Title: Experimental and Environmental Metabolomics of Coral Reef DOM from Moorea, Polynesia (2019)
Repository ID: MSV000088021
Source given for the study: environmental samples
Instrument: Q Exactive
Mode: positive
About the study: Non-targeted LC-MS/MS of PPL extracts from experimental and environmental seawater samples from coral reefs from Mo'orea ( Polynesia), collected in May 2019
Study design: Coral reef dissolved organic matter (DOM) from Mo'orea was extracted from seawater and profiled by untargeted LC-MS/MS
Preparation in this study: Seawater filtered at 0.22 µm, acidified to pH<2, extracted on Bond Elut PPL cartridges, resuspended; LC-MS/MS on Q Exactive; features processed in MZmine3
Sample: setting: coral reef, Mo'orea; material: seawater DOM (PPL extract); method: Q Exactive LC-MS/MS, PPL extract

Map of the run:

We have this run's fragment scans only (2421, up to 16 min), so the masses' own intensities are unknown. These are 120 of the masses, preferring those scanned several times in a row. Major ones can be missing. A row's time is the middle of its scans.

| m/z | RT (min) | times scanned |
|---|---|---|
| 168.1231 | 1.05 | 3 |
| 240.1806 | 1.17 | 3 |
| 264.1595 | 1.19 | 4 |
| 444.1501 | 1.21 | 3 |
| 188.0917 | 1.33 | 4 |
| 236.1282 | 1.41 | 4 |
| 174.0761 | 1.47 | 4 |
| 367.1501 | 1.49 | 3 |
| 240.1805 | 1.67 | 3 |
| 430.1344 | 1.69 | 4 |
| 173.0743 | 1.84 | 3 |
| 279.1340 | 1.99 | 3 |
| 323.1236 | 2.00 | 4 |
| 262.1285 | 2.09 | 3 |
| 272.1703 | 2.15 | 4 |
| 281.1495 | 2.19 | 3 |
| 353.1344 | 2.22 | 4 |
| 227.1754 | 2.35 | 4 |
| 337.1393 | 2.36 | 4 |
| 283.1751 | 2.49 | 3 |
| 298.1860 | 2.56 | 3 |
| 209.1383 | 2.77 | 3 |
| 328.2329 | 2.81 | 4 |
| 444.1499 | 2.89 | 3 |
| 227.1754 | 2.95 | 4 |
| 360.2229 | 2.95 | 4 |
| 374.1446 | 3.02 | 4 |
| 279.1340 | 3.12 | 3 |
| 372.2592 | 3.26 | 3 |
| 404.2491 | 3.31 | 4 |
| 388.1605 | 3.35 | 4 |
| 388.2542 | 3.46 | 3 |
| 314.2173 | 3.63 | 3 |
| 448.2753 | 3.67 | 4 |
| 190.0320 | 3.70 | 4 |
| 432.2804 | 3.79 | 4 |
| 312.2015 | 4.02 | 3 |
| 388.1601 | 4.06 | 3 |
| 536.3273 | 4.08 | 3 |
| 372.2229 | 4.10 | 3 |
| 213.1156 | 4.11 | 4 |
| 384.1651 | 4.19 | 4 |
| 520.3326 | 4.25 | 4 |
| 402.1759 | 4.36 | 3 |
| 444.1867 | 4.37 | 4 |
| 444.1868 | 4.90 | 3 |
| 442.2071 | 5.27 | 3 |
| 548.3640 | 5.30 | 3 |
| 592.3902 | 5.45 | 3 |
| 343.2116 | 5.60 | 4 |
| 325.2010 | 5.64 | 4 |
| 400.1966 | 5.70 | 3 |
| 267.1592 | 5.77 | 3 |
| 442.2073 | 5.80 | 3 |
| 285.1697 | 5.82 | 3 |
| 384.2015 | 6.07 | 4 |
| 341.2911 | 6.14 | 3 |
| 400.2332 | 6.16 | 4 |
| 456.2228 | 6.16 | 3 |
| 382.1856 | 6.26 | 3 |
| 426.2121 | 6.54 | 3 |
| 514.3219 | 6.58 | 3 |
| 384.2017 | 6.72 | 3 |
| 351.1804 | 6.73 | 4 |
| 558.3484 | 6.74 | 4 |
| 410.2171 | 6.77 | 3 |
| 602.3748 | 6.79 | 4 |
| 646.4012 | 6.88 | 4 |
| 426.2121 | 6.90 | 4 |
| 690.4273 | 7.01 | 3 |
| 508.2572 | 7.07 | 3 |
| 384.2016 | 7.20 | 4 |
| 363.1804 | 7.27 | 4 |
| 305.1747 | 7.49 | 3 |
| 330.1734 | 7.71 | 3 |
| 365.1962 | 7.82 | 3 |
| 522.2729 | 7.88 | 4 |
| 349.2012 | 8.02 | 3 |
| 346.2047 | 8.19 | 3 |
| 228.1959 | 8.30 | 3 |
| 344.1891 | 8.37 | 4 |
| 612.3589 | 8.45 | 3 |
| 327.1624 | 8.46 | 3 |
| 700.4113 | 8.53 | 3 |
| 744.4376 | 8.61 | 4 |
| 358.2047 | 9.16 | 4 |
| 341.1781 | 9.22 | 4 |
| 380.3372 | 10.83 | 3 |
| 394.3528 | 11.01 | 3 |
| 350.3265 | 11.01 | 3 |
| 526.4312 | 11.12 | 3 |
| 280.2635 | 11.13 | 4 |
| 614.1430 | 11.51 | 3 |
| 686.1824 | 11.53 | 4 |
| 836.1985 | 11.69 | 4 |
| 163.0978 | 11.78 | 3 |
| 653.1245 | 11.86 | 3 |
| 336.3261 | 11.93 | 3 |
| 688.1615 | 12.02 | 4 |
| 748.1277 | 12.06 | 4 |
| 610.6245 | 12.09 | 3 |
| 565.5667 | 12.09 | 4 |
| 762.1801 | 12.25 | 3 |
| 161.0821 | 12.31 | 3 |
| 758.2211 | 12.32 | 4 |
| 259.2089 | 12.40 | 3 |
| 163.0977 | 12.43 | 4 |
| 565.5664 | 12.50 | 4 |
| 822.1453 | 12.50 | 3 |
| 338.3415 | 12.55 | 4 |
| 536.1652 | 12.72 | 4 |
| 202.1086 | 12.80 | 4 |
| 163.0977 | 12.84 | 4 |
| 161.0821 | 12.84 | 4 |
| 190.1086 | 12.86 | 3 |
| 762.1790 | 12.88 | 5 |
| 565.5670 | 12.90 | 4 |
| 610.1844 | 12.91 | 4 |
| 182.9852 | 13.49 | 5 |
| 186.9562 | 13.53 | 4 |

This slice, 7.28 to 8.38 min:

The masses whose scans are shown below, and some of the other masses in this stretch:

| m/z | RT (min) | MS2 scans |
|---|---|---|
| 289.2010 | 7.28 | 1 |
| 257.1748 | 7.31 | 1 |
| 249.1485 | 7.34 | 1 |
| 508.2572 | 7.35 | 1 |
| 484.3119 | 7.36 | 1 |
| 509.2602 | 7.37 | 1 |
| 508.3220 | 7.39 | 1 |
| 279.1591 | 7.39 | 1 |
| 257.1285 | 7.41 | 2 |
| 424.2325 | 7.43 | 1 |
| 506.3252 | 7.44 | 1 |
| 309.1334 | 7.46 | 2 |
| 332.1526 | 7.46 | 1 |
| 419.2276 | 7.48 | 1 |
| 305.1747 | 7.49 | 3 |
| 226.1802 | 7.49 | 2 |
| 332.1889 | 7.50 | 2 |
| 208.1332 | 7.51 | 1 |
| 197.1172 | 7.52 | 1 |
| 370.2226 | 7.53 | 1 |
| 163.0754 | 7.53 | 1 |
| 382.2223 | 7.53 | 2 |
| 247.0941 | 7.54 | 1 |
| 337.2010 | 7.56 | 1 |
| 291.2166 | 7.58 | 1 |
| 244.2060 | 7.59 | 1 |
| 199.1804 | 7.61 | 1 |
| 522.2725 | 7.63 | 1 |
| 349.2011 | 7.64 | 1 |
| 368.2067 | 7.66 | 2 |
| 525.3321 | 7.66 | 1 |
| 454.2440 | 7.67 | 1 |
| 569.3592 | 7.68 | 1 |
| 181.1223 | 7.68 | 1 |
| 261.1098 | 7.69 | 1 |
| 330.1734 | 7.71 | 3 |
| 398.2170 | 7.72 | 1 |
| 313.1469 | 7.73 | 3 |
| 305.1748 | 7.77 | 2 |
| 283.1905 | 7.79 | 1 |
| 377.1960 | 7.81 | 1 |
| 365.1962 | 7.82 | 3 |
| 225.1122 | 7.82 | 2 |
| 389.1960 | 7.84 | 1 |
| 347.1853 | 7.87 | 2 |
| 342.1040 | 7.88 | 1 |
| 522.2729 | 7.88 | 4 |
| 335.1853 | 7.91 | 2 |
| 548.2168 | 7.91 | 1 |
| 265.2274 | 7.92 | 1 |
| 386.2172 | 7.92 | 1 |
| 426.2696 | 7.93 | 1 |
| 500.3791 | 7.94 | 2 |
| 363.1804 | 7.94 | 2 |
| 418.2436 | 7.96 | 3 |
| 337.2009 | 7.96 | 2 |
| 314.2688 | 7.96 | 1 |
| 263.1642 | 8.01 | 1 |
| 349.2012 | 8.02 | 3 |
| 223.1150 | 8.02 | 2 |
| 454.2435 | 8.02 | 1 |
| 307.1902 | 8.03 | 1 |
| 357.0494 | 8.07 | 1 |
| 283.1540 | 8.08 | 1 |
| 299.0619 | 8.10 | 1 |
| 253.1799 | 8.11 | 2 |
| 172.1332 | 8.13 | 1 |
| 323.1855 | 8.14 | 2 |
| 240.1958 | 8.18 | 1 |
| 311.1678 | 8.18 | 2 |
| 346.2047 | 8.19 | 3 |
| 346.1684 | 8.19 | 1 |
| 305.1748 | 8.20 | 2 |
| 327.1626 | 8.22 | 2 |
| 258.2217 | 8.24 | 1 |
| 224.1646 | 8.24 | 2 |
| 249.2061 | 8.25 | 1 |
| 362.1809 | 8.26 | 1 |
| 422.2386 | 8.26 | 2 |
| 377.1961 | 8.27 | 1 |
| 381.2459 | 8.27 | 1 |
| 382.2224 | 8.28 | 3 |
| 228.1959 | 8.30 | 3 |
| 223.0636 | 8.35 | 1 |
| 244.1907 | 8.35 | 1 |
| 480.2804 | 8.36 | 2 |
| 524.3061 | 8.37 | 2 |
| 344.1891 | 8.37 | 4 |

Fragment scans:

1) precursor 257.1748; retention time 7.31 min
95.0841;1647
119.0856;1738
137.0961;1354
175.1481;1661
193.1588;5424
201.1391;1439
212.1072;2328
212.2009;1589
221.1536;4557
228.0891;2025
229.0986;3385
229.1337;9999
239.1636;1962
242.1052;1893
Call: Composition C14H25O4+; not identified further. This scan alone may not settle the call.

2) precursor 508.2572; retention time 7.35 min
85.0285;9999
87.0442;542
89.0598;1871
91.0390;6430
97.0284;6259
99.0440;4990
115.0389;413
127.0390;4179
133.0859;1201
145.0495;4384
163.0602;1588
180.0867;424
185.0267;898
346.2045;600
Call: Ion formula probably C23H42NO9S+. Estimated probability 0.70.
Fragment ions: 85.0285 C4H5O2+ | 87.0442 C4H7O2+ | 89.0598 C4H9O2+ | 91.0390 C3H7O3+ | 97.0284 C5H5O2+ | 99.0440 C5H7O2+ | 115.0389 C5H7O3+ | 127.0390 C6H7O3+ | 133.0859 C6H13O3+ | 145.0495 C6H9O4+ | 163.0602 C6H11O5+ | 180.0867 C6H14NO5+ | 185.0267 C8H9O3S+ | 346.2045 C17H32NO4S+ loss of C6H10O5
Structure candidates for C23H38O9S [M+NH4]+, most likely first: O=S(=O)(O)c1ccc(CCCCCCCCCCCOC2OC(CO)C(O)C(O)C2O)cc1 (in silico) 16% | something else 84%

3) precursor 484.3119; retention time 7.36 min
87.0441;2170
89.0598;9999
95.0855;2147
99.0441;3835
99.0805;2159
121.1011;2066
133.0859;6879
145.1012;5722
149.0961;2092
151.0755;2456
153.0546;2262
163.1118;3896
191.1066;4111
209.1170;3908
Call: C22H46NO10+; most likely C22H42O10 as [M+NH4]+. No structure assigned. Estimated probability 0.80.
Fragment ions: 87.0441 C4H7O2+ | 89.0598 C4H9O2+ | 95.0855 C7H11+ | 99.0441 C5H7O2+ | 99.0805 C6H11O+ | 121.1011 C9H13+ | 133.0859 C6H13O3+ | 145.1012 C11H13+ | 149.0961 C10H13O+ | 151.0755 C9H11O2+ | 153.0546 C8H9O3+ | 163.1118 C11H15O+ | 191.1066 C12H15O2+ | 209.1170 C12H17O3+

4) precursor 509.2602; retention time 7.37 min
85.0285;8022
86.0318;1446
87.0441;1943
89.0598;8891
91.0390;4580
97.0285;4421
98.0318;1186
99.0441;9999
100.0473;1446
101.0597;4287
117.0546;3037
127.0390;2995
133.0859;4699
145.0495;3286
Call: Small ions: 145.0495 C6H9O4+, 133.0859 C6H13O3+, 127.0390 C6H7O3+, 117.0546 C5H9O3+, 101.0597 C5H9O2+, 99.0441 C5H7O2+, 97.0285 C5H5O2+, 91.0390 C3H7O3+, 89.0598 C4H9O2+, 87.0441 C4H7O2+, 85.0285 C4H5O2+. Candidate ion formulas, none certain: C23H41O12+ 0.50.

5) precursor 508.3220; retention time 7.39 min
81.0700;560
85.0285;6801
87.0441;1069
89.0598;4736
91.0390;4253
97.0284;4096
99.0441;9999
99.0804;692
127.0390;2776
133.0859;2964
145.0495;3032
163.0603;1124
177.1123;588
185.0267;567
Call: Small ions: 163.0603 C6H11O5+, 145.0495 C6H9O4+, 133.0859 C6H13O3+, 127.0390 C6H7O3+, 99.0804 C6H11O+, 99.0441 C5H7O2+, 97.0284 C5H5O2+, 91.0390 C3H7O3+, 89.0598 C4H9O2+, 87.0441 C4H7O2+, 85.0285 C4H5O2+, 81.0700 C6H9+. Candidate ion formulas, none certain: C25H51NO5PS+ 0.11.

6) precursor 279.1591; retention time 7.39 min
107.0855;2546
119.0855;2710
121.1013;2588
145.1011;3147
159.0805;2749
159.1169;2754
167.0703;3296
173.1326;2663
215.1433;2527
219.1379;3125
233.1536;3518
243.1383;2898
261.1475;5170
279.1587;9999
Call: C16H23O4+; most likely C16H22O4 as [M+H]+. No structure assigned. Estimated probability 0.89.
Fragment ions: 107.0855 C8H11+ loss of C8H12O4 | 119.0855 C9H11+ loss of C7H12O4 | 121.1013 C9H13+ loss of C7H10O4 | 145.1011 C11H13+ loss of C5H10O4 | 159.0805 C11H11O+ loss of C5H12O3 | 159.1169 C12H15+ loss of C4H8O4 | 167.0703 C9H11O3+ loss of C7H12O | 173.1326 C13H17+ loss of C3H6O4 | 215.1433 C15H19O+ loss of CH2O2 + H2O | 219.1379 C14H19O2+ loss of C2H4O2 | 233.1536 C15H21O2+ loss of CH2O2 | 243.1383 C16H19O2+ loss of 2 H2O | 279.1587 precursor

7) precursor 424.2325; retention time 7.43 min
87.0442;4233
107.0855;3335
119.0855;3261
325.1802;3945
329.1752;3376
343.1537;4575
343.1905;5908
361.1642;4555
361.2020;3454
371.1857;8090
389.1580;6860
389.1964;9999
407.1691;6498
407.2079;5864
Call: C22H34NO7+; most likely C22H30O7 as [M+NH4]+. No structure assigned. Estimated probability 0.89.
Fragment ions: 87.0442 C4H7O2+ | 107.0855 C8H11+ | 119.0855 C9H11+ | 325.1802 C21H25O3+ | 329.1752 C20H25O4+ | 343.1537 C20H23O5+ | 343.1905 C21H27O4+ | 361.1642 C20H25O6+ | 361.2020 C21H29O5+ loss of CH5NO2 | 371.1857 C22H27O5+ loss of 2 H2O + NH3 | 389.1964 C22H29O6+ loss of H2O + NH3 | 407.2079 C22H31O7+ loss of NH3

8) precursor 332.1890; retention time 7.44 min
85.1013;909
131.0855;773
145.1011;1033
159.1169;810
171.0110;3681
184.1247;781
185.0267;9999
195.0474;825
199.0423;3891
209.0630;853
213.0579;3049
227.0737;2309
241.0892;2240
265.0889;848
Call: Ion formula probably C16H30NO4S+. Some main peaks are unassigned, so the spectrum may be mixed.

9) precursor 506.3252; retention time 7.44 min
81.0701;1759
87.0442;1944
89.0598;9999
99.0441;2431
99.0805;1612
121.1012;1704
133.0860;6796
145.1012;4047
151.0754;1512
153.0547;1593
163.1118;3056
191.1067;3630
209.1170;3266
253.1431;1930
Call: Small ions: 163.1118 C11H15O+, 153.0547 C8H9O3+, 151.0754 C9H11O2+, 145.1012 C11H13+, 133.0860 C6H13O3+, 121.1012 C9H13+, 99.0805 C6H11O+, 99.0441 C5H7O2+, 89.0598 C4H9O2+, 87.0442 C4H7O2+, 81.0701 C6H9+. Candidate ion formulas, none certain: C25H49NO7P+ 0.18.

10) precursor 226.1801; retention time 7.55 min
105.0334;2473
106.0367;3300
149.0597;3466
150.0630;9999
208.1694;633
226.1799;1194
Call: Composition C13H24NO2+; not identified further. This scan alone may not settle the call. Some main peaks are unassigned, so the spectrum may be mixed.

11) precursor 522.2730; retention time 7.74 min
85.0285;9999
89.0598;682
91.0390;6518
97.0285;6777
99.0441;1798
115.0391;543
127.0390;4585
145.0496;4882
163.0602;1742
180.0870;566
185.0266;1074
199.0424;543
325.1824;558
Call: C24H44NO9S+; most likely C24H40O9S as [M+NH4]+. No structure assigned. Estimated probability 0.88.
Fragment ions: 85.0285 C4H5O2+ | 89.0598 C4H9O2+ | 91.0390 C3H7O3+ | 97.0285 C5H5O2+ | 99.0441 C5H7O2+ | 115.0391 C5H7O3+ | 127.0390 C6H7O3+ | 145.0496 C6H9O4+ | 163.0602 C6H11O5+ | 180.0870 C6H14NO5+ | 185.0266 C8H9O3S+ | 199.0424 C9H11O3S+ | 325.1824 C18H29O3S+ loss of C6H15NO6

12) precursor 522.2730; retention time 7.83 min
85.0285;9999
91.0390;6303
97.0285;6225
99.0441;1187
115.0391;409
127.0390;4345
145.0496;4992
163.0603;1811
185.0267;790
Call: C24H44NO9S+; most likely C24H40O9S as [M+NH4]+. No structure assigned. Estimated probability 0.88.
Fragment ions: 85.0285 C4H5O2+ | 91.0390 C3H7O3+ | 97.0285 C5H5O2+ | 99.0441 C5H7O2+ | 115.0391 C5H7O3+ | 127.0390 C6H7O3+ | 145.0496 C6H9O4+ | 163.0603 C6H11O5+ | 185.0267 C8H9O3S+

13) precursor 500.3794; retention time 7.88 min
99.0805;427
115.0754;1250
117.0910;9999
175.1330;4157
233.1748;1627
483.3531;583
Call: [M+NH4]+ of C24H50O9, probably PPG (8), CC(O)COC(C)COC(C)COC(C)COC(C)COC(C)COC(C)COC(C)CO. Estimated probability 0.76.
Fragment ions: 99.0805 C6H11O+ | 115.0754 C6H11O2+ | 117.0910 C6H13O2+ | 175.1330 C9H19O3+ | 233.1748 C12H25O4+ | 483.3531 C24H51O9+ loss of NH3
Structure candidates for C24H50O9 [M+NH4]+, most likely first: PPG (8), CC(O)COC(C)COC(C)COC(C)COC(C)COC(C)COC(C)COC(C)CO 76% | OCCCOCCCOCCCOCCCOCCCOCCCOCCCOCCCO 5% | CC(O)COC(C)COC(C)COC(C)COCC(C)OCC(C)OCC(C)OCC(C)O 4% | something else 15%

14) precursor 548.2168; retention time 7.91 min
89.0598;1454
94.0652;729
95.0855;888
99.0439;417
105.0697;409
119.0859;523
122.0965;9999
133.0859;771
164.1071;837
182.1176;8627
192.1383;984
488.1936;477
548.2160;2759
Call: Small ions: 164.1071 C10H14NO+, 133.0859 C6H13O3+, 122.0965 C8H12N+, 119.0859 C9H11+, 95.0855 C7H11+, 94.0652 C6H8N+, 89.0598 C4H9O2+. Candidate ion formulas, none certain: C24H38NO11S+ 0.14; C20H38NO16+ 0.10.

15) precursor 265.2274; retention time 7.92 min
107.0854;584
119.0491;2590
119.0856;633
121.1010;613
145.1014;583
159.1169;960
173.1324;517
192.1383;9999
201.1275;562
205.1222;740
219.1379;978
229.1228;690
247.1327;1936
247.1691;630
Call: Ion formula probably C16H29N2O+. The call may need more than this one scan. Estimated probability 0.64.
Fragment ions: 107.0854 C8H11+ loss of C8H18N2O | 119.0491 C8H7O+ | 119.0856 C9H11+ loss of C7H18N2O | 121.1010 C9H13+ loss of C7H16N2O | 145.1014 C11H13+ | 173.1324 C13H17+ | 192.1383 C12H18NO+ loss of C4H11N

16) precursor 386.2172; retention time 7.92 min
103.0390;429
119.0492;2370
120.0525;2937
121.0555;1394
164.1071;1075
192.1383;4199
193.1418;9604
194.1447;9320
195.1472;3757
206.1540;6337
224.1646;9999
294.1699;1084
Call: Composition C19H32NO7+; not identified further. This scan alone may not settle the call.

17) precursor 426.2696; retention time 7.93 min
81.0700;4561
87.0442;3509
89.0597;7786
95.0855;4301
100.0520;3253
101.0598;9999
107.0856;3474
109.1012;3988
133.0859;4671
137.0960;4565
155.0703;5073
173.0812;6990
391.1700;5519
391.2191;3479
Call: Ion formula probably C19H40NO9+. The call may need more than this one scan. Estimated probability 0.58.
Fragment ions: 81.0700 C6H9+ | 87.0442 C4H7O2+ | 89.0597 C4H9O2+ | 95.0855 C7H11+ | 101.0598 C5H9O2+ | 107.0856 C8H11+ | 109.1012 C8H13+ | 133.0859 C6H13O3+ | 137.0960 C9H13O+ | 155.0703 C8H11O3+ | 173.0812 C8H13O4+

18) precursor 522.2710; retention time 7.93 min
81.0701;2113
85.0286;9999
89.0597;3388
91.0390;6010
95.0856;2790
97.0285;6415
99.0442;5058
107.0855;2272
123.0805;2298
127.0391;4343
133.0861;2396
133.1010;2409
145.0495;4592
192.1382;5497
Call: Ion formula probably C24H44NO9S+. Estimated probability 0.88.
Fragment ions: 81.0701 C6H9+ | 85.0286 C4H5O2+ | 89.0597 C4H9O2+ | 91.0390 C3H7O3+ | 95.0856 C7H11+ | 97.0285 C5H5O2+ | 99.0442 C5H7O2+ | 107.0855 C8H11+ | 123.0805 C8H11O+ | 127.0391 C6H7O3+ | 133.0861 C6H13O3+ | 133.1010 C10H13+ | 145.0495 C6H9O4+ | 192.1382 C12H18NO+

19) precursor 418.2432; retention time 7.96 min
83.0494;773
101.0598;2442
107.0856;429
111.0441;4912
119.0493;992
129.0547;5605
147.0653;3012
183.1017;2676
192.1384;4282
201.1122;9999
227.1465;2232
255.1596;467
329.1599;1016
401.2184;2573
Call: Composition C20H36NO8+; not identified further. Estimated probability 1.00.
Fragment ions: 83.0494 C5H7O+ | 101.0598 C5H9O2+ | 107.0856 C8H11+ | 111.0441 C6H7O2+ | 119.0493 C8H7O+ | 129.0547 C6H9O3+ | 147.0653 C6H11O4+ | 183.1017 C10H15O3+ | 192.1384 C12H18NO+ | 201.1122 C10H17O4+ | 255.1596 C14H23O4+ loss of C6H13NO4 | 329.1599 C16H25O7+ loss of C4H11NO | 401.2184 C20H33O8+ loss of NH3

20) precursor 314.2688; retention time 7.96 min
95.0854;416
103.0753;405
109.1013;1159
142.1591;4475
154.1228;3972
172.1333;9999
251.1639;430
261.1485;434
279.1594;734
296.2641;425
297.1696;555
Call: Composition C18H36NO3+; not identified further. Estimated probability 0.99.
Fragment ions: 95.0854 C7H11+ | 103.0753 C5H11O2+ | 109.1013 C8H13+ | 142.1591 C9H20N+ loss of C9H16O3 | 154.1228 C9H16NO+ loss of C9H20O2 | 172.1333 C9H18NO2+ loss of C9H18O

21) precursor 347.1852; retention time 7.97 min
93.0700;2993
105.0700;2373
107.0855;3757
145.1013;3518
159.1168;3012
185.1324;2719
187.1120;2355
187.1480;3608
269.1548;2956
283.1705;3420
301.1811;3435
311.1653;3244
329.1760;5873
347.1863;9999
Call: Composition C20H27O5+; not identified further. Estimated probability 1.00.
Fragment ions: 93.0700 C7H9+ | 105.0700 C8H9+ | 107.0855 C8H11+ | 145.1013 C11H13+ | 159.1168 C12H15+ loss of C8H12O5 | 185.1324 C14H17+ loss of C6H10O5 | 187.1120 C13H15O+ loss of C7H12O4 | 187.1480 C14H19+ loss of C6H8O5 | 311.1653 C20H23O3+ loss of 2 H2O | 347.1863 precursor

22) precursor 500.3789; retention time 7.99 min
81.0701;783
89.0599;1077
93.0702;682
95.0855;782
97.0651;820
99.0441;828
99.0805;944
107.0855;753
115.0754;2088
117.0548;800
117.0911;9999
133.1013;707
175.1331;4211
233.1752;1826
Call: Tentatively PPG (8), CC(O)COC(C)COC(C)COC(C)COC(C)COC(C)COC(C)COC(C)CO or a related isomer (C24H50O9, [M+NH4]+). This scan alone may not settle the call. Estimated probability 0.61.
Fragment ions: 81.0701 C6H9+ | 89.0599 C4H9O2+ | 93.0702 C7H9+ | 95.0855 C7H11+ | 97.0651 C6H9O+ | 99.0441 C5H7O2+ | 99.0805 C6H11O+ | 107.0855 C8H11+ | 115.0754 C6H11O2+ | 117.0548 C5H9O3+ | 117.0911 C6H13O2+ | 133.1013 C10H13+ | 175.1331 C9H19O3+ | 233.1752 C12H25O4+
Structure candidates for C24H50O9 [M+NH4]+, most likely first: PPG (8), CC(O)COC(C)COC(C)COC(C)COC(C)COC(C)COC(C)COC(C)CO 15% | OCCCOCCCOCCCOCCCOCCCOCCCOCCCOCCCO 3% | something else 82%

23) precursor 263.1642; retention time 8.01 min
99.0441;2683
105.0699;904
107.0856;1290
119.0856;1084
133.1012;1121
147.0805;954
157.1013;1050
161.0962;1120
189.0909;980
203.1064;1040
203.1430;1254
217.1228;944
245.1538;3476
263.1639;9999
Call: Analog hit: parthenolide | C=C1C(=O)OC2C1CCC(C)=CCCC1(C)OC21 | [M+H]+ | delta +14.0157 | +CH2. Likely C16H22O3, observed as [M+H]+. The formula is firmer than the structure.
Fragment ions: 105.0699 C8H9+ loss of C8H14O3 | 107.0856 C8H11+ loss of C8H12O3 | 119.0856 C9H11+ loss of C7H12O3 | 133.1012 C10H13+ loss of C6H10O3 | 147.0805 C10H11O+ loss of C6H12O2 | 157.1013 C12H13+ loss of C4H10O3 | 161.0962 C11H13O+ loss of C5H10O2 | 189.0909 C12H13O2+ loss of C4H10O | 203.1064 C13H15O2+ loss of C3H8O | 203.1430 C14H19O+ loss of C2H4O2 | 217.1228 C14H17O2+ loss of C2H6O | 245.1538 C16H21O2+ loss of H2O | 263.1639 precursor

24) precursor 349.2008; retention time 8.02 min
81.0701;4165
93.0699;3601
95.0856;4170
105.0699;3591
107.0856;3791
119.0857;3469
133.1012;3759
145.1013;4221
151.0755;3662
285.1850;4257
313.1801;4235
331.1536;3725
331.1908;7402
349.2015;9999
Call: C20H29O5+; most likely C20H28O5 as [M+H]+. No structure assigned. Estimated probability 0.80.
Fragment ions: 81.0701 C6H9+ | 93.0699 C7H9+ | 95.0856 C7H11+ | 105.0699 C8H9+ | 107.0856 C8H11+ | 119.0857 C9H11+ | 133.1012 C10H13+ | 145.1013 C11H13+ | 151.0755 C9H11O2+ loss of C11H18O3 | 285.1850 C19H25O2+ loss of CH2O2 + H2O | 313.1801 C20H25O3+ loss of 2 H2O | 331.1908 C20H27O4+ loss of H2O | 349.2015 precursor
Structure candidates for C20H28O5 [M+H]+, most likely first: CC(C)C1CC2OC23C2(C)CCC4=C(COC4=O)C2COC3(C)C1O 6% | CC(C)C12C=C3C(O)CC4C5(C)CCC(OC5=O)C4(C)C3(CC1)OO2 5% | something else 89%

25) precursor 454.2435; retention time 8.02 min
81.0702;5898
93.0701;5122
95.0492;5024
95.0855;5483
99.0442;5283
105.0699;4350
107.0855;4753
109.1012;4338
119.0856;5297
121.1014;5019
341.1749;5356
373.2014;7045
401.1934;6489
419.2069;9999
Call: C23H36NO8+; most likely C23H32O8 as [M+NH4]+. No structure assigned. Estimated probability 0.94.
Fragment ions: 81.0702 C6H9+ | 93.0701 C7H9+ | 95.0492 C6H7O+ | 95.0855 C7H11+ | 99.0442 C5H7O2+ | 105.0699 C8H9+ | 107.0855 C8H11+ | 109.1012 C8H13+ | 119.0856 C9H11+ | 121.1014 C9H13+ | 341.1749 C21H25O4+ | 373.2014 C22H29O5+ | 419.2069 C23H31O7+ loss of H2O + NH3

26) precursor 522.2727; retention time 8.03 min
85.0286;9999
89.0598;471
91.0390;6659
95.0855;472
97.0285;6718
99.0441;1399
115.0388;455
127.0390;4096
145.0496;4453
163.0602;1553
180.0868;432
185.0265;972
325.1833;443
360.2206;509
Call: C24H44NO9S+; most likely C24H40O9S as [M+NH4]+. No structure assigned. Estimated probability 0.88.
Fragment ions: 85.0286 C4H5O2+ | 89.0598 C4H9O2+ | 91.0390 C3H7O3+ | 95.0855 C7H11+ | 97.0285 C5H5O2+ | 99.0441 C5H7O2+ | 115.0388 C5H7O3+ | 127.0390 C6H7O3+ | 145.0496 C6H9O4+ | 163.0602 C6H11O5+ | 180.0868 C6H14NO5+ | 185.0265 C8H9O3S+ | 325.1833 C18H29O3S+ loss of C6H15NO6 | 360.2206 C18H34NO4S+ loss of C6H10O5

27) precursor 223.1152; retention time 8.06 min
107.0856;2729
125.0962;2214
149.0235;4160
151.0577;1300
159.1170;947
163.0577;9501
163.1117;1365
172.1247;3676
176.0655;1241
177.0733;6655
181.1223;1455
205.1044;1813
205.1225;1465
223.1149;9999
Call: Composition C13H19OS+; not identified further. This scan alone may not settle the call. Estimated probability 0.95.
Fragment ions: 107.0856 C8H11+ loss of C5H8OS | 125.0962 C8H13O+ loss of C5H6S | 151.0577 C9H11S+ loss of C4H8O | 159.1170 C12H15+ loss of CH4OS | 163.0577 C10H11S+ loss of C3H8O | 163.1117 C11H15O+ loss of C2H4S | 172.1247 C13H16+• | 176.0655 C11H12S+• | 177.0733 C11H13S+ loss of C2H6O | 205.1044 C13H17S+ loss of H2O | 223.1149 precursor

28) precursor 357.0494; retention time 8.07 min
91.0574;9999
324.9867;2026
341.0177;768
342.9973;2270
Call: Candidate ion formulas, none certain: C15H18ClN2O2S2+ 0.16.

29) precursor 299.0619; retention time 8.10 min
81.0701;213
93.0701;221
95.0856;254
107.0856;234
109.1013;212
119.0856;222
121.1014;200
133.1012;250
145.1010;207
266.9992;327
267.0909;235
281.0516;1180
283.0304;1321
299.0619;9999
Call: Precursor loses H2O to 281.0516. Small ions: 95.0856 C7H11+, 93.0701 C7H9+, 81.0701 C6H9+.

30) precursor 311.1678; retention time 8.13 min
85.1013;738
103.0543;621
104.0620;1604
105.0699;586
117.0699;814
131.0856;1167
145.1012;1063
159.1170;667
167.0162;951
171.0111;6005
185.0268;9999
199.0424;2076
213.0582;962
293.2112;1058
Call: Candidate ion formulas, none certain: C17H27O3S+ 0.77. Under C17H27O3S+: fragment formulas: 213.0582 C10H13O3S+, 199.0424 C9H11O3S+, 185.0268 C8H9O3S+, 171.0111 C7H7O3S+, 167.0162 C8H7O2S+, 159.1170 C12H15+, 145.1012 C11H13+, 131.0856 C10H11+, 117.0699 C9H9+, 105.0699 C8H9+, 103.0543 C8H7+, 85.1013 C6H13+.

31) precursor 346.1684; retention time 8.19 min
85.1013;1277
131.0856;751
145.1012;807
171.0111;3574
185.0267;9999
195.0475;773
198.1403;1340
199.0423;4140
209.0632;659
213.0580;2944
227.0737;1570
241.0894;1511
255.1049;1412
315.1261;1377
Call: C16H28NO5S+; most likely C16H24O5S as [M+NH4]+. No structure assigned. Estimated probability 0.72.
Fragment ions: 85.1013 C6H13+ | 131.0856 C10H11+ | 145.1012 C11H13+ | 171.0111 C7H7O3S+ loss of C9H21NO2 | 185.0267 C8H9O3S+ loss of C8H19NO2 | 198.1403 C15H18+• | 199.0423 C9H11O3S+ loss of C7H17NO2 | 213.0580 C10H13O3S+ loss of C6H15NO2 | 227.0737 C11H15O3S+ loss of C5H13NO2 | 241.0894 C12H17O3S+ loss of C4H11NO2 | 255.1049 C13H19O3S+ loss of C3H9NO2 | 315.1261 C15H23O5S+ loss of CH5N

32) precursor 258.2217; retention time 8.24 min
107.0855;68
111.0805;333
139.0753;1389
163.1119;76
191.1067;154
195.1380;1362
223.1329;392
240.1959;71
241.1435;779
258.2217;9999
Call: No confident match or formula.

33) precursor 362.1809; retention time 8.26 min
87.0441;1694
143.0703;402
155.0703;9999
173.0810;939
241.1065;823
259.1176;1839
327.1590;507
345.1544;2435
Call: Tentatively CC1CC(=O)OC(C)CC(=O)OC(C)CC(=O)OC(C)CC(=O)O1 (C16H24O8, [M+NH4]+). Estimated probability 0.53.
Fragment ions: 87.0441 C4H7O2+ | 143.0703 C7H11O3+ | 155.0703 C8H11O3+ | 173.0810 C8H13O4+ loss of C8H15NO4 | 241.1065 C12H17O5+ loss of C4H11NO3 | 259.1176 C12H19O6+ loss of C4H9NO2 | 345.1544 C16H25O8+ loss of NH3
Structure candidates for C16H24O8 [M+NH4]+, most likely first: CC1CC(=O)OC(C)CC(=O)OC(C)CC(=O)OC(C)CC(=O)O1 53% | something else 47%

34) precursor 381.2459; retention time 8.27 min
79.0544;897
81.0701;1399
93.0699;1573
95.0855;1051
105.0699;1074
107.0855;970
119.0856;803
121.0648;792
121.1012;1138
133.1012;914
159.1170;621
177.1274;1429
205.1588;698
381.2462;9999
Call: Candidate ion formulas, none certain: C22H37O3S+ 0.56. Under C22H37O3S+: assigned product ions: 205.1588 C14H21O+, 177.1274 C12H17O+, 159.1170 C12H15+, 133.1012 C10H13+, 121.1012 C9H13+, 121.0648 C8H9O+, 119.0856 C9H11+, 107.0855 C8H11+, 105.0699 C8H9+, 95.0855 C7H11+, 93.0699 C7H9+, 81.0701 C6H9+, 79.0544 C6H7+.

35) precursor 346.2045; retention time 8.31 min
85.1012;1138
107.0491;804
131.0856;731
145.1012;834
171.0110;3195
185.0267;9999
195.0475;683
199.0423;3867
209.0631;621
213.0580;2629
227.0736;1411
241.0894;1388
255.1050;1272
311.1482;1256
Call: Ion formula probably C17H32NO4S+. Estimated probability 0.75.
Fragment ions: 85.1012 C6H13+ | 107.0491 C7H7O+ | 131.0856 C10H11+ | 145.1012 C11H13+ | 171.0110 C7H7O3S+ | 185.0267 C8H9O3S+

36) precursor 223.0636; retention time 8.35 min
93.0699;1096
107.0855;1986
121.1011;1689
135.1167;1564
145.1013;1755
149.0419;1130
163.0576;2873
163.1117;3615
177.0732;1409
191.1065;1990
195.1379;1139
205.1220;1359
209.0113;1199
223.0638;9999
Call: Small ions: 107.0855 C8H11+, 93.0699 C7H9+.

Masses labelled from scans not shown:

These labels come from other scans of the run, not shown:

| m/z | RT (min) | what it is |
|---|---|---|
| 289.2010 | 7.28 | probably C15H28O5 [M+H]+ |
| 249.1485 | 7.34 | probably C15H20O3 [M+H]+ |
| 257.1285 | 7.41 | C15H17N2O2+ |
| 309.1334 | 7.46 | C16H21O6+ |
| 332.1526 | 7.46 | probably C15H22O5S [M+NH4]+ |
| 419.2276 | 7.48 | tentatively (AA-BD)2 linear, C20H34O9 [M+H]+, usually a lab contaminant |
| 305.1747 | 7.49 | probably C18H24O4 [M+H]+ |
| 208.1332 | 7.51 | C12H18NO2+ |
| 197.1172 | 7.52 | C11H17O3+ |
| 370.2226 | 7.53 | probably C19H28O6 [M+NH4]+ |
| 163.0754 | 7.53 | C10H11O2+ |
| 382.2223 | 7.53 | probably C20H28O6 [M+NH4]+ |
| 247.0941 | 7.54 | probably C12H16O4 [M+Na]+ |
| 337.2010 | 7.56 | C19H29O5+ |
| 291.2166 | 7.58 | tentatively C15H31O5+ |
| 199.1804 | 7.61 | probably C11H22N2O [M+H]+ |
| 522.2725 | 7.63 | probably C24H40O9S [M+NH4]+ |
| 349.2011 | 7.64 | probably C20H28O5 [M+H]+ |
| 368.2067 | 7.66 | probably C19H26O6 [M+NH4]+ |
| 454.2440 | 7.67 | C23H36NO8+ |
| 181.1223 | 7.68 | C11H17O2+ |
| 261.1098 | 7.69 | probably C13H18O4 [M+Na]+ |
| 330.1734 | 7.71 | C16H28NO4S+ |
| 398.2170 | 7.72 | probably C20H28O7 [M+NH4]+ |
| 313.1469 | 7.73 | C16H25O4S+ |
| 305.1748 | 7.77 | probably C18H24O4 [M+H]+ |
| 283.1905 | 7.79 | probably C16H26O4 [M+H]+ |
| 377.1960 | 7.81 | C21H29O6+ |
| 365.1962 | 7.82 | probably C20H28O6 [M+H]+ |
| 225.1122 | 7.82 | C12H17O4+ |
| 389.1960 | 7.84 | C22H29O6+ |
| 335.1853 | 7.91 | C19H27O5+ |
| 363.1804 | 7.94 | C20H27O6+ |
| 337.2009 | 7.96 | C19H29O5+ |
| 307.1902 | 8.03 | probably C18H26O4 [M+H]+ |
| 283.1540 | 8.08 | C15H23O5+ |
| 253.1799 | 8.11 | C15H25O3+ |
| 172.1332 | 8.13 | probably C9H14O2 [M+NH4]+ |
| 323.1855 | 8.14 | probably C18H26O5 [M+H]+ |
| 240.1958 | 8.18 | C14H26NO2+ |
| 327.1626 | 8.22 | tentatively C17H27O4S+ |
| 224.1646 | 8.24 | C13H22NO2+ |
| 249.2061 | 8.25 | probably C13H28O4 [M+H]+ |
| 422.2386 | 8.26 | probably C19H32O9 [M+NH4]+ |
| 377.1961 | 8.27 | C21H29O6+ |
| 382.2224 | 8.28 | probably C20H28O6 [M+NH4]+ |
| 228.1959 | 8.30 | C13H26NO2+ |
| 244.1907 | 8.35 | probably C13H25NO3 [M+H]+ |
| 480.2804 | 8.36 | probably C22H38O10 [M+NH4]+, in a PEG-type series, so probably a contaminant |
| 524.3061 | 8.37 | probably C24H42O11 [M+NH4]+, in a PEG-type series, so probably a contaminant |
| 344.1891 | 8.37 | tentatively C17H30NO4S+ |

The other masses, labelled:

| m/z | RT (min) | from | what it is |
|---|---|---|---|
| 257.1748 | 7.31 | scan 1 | probably C14H25O4+ |
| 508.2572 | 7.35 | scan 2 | tentatively C23H42NO9S+ |
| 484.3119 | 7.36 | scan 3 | probably C22H42O10 [M+NH4]+ |
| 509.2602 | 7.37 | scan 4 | unassigned |
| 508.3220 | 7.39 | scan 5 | unassigned |
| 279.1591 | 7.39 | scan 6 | probably C16H22O4 [M+H]+ |
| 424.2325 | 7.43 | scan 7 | probably C22H30O7 [M+NH4]+ |
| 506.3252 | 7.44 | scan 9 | unassigned |
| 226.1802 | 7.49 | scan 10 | probably C13H24NO2+ (the spectrum may be mixed) |
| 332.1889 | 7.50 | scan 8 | tentatively C16H30NO4S+ (the spectrum may be mixed) |
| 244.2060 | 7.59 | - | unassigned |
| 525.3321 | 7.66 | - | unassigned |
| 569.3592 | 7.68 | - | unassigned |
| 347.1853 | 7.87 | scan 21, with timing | probably [M+H-H2O]+ of the molecule that gives 365.1962 (C20H28O6) |
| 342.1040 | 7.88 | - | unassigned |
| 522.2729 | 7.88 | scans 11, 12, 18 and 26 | probably C24H40O9S [M+NH4]+ |
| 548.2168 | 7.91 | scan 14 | unassigned |
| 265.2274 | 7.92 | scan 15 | tentatively C16H29N2O+ |
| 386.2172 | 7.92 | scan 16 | probably C19H32NO7+ |
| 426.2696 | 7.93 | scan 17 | tentatively C19H40NO9+ |
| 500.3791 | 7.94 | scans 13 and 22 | likely PPG (8), C24H50O9 [M+NH4]+, usually a lab contaminant |
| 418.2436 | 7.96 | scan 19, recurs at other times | C20H36NO8+ (perhaps background, or a peak's tail) |
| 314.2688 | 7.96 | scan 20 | C18H36NO3+ |
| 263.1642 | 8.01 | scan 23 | probably C16H22O3 [M+H]+ |
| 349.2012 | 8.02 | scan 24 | probably C20H28O5 [M+H]+ |
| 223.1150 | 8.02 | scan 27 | probably C13H19OS+ |
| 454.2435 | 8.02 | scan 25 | probably C23H32O8 [M+NH4]+ |
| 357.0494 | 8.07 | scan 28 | unassigned |
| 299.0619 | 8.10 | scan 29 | unassigned |
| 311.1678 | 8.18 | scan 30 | unassigned |
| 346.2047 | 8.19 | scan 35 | tentatively C17H32NO4S+ |
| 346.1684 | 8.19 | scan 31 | probably C16H24O5S [M+NH4]+ |
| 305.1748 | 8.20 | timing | probably [M+H-H2O]+ of the molecule that gives 323.1855 (C18H26O5) |
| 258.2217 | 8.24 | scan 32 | unassigned |
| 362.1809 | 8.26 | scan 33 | tentatively CC1CC(=O)OC(C)CC(=O)OC(C)CC(=O)OC(C)CC(=O)O1, C16H24O8 [M+NH4]+ |
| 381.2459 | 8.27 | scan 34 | unassigned |
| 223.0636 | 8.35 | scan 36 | unassigned |

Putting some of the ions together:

- At 7.82 min, 2 masses probably come from one molecule, C20H28O6: 365.1962 [M+H]+ and 347.1853 [M+H-H2O]+.
- At 8.14 min, 2 masses probably come from one molecule, C18H26O5: 323.1855 [M+H]+ and 305.1748 [M+H-H2O]+.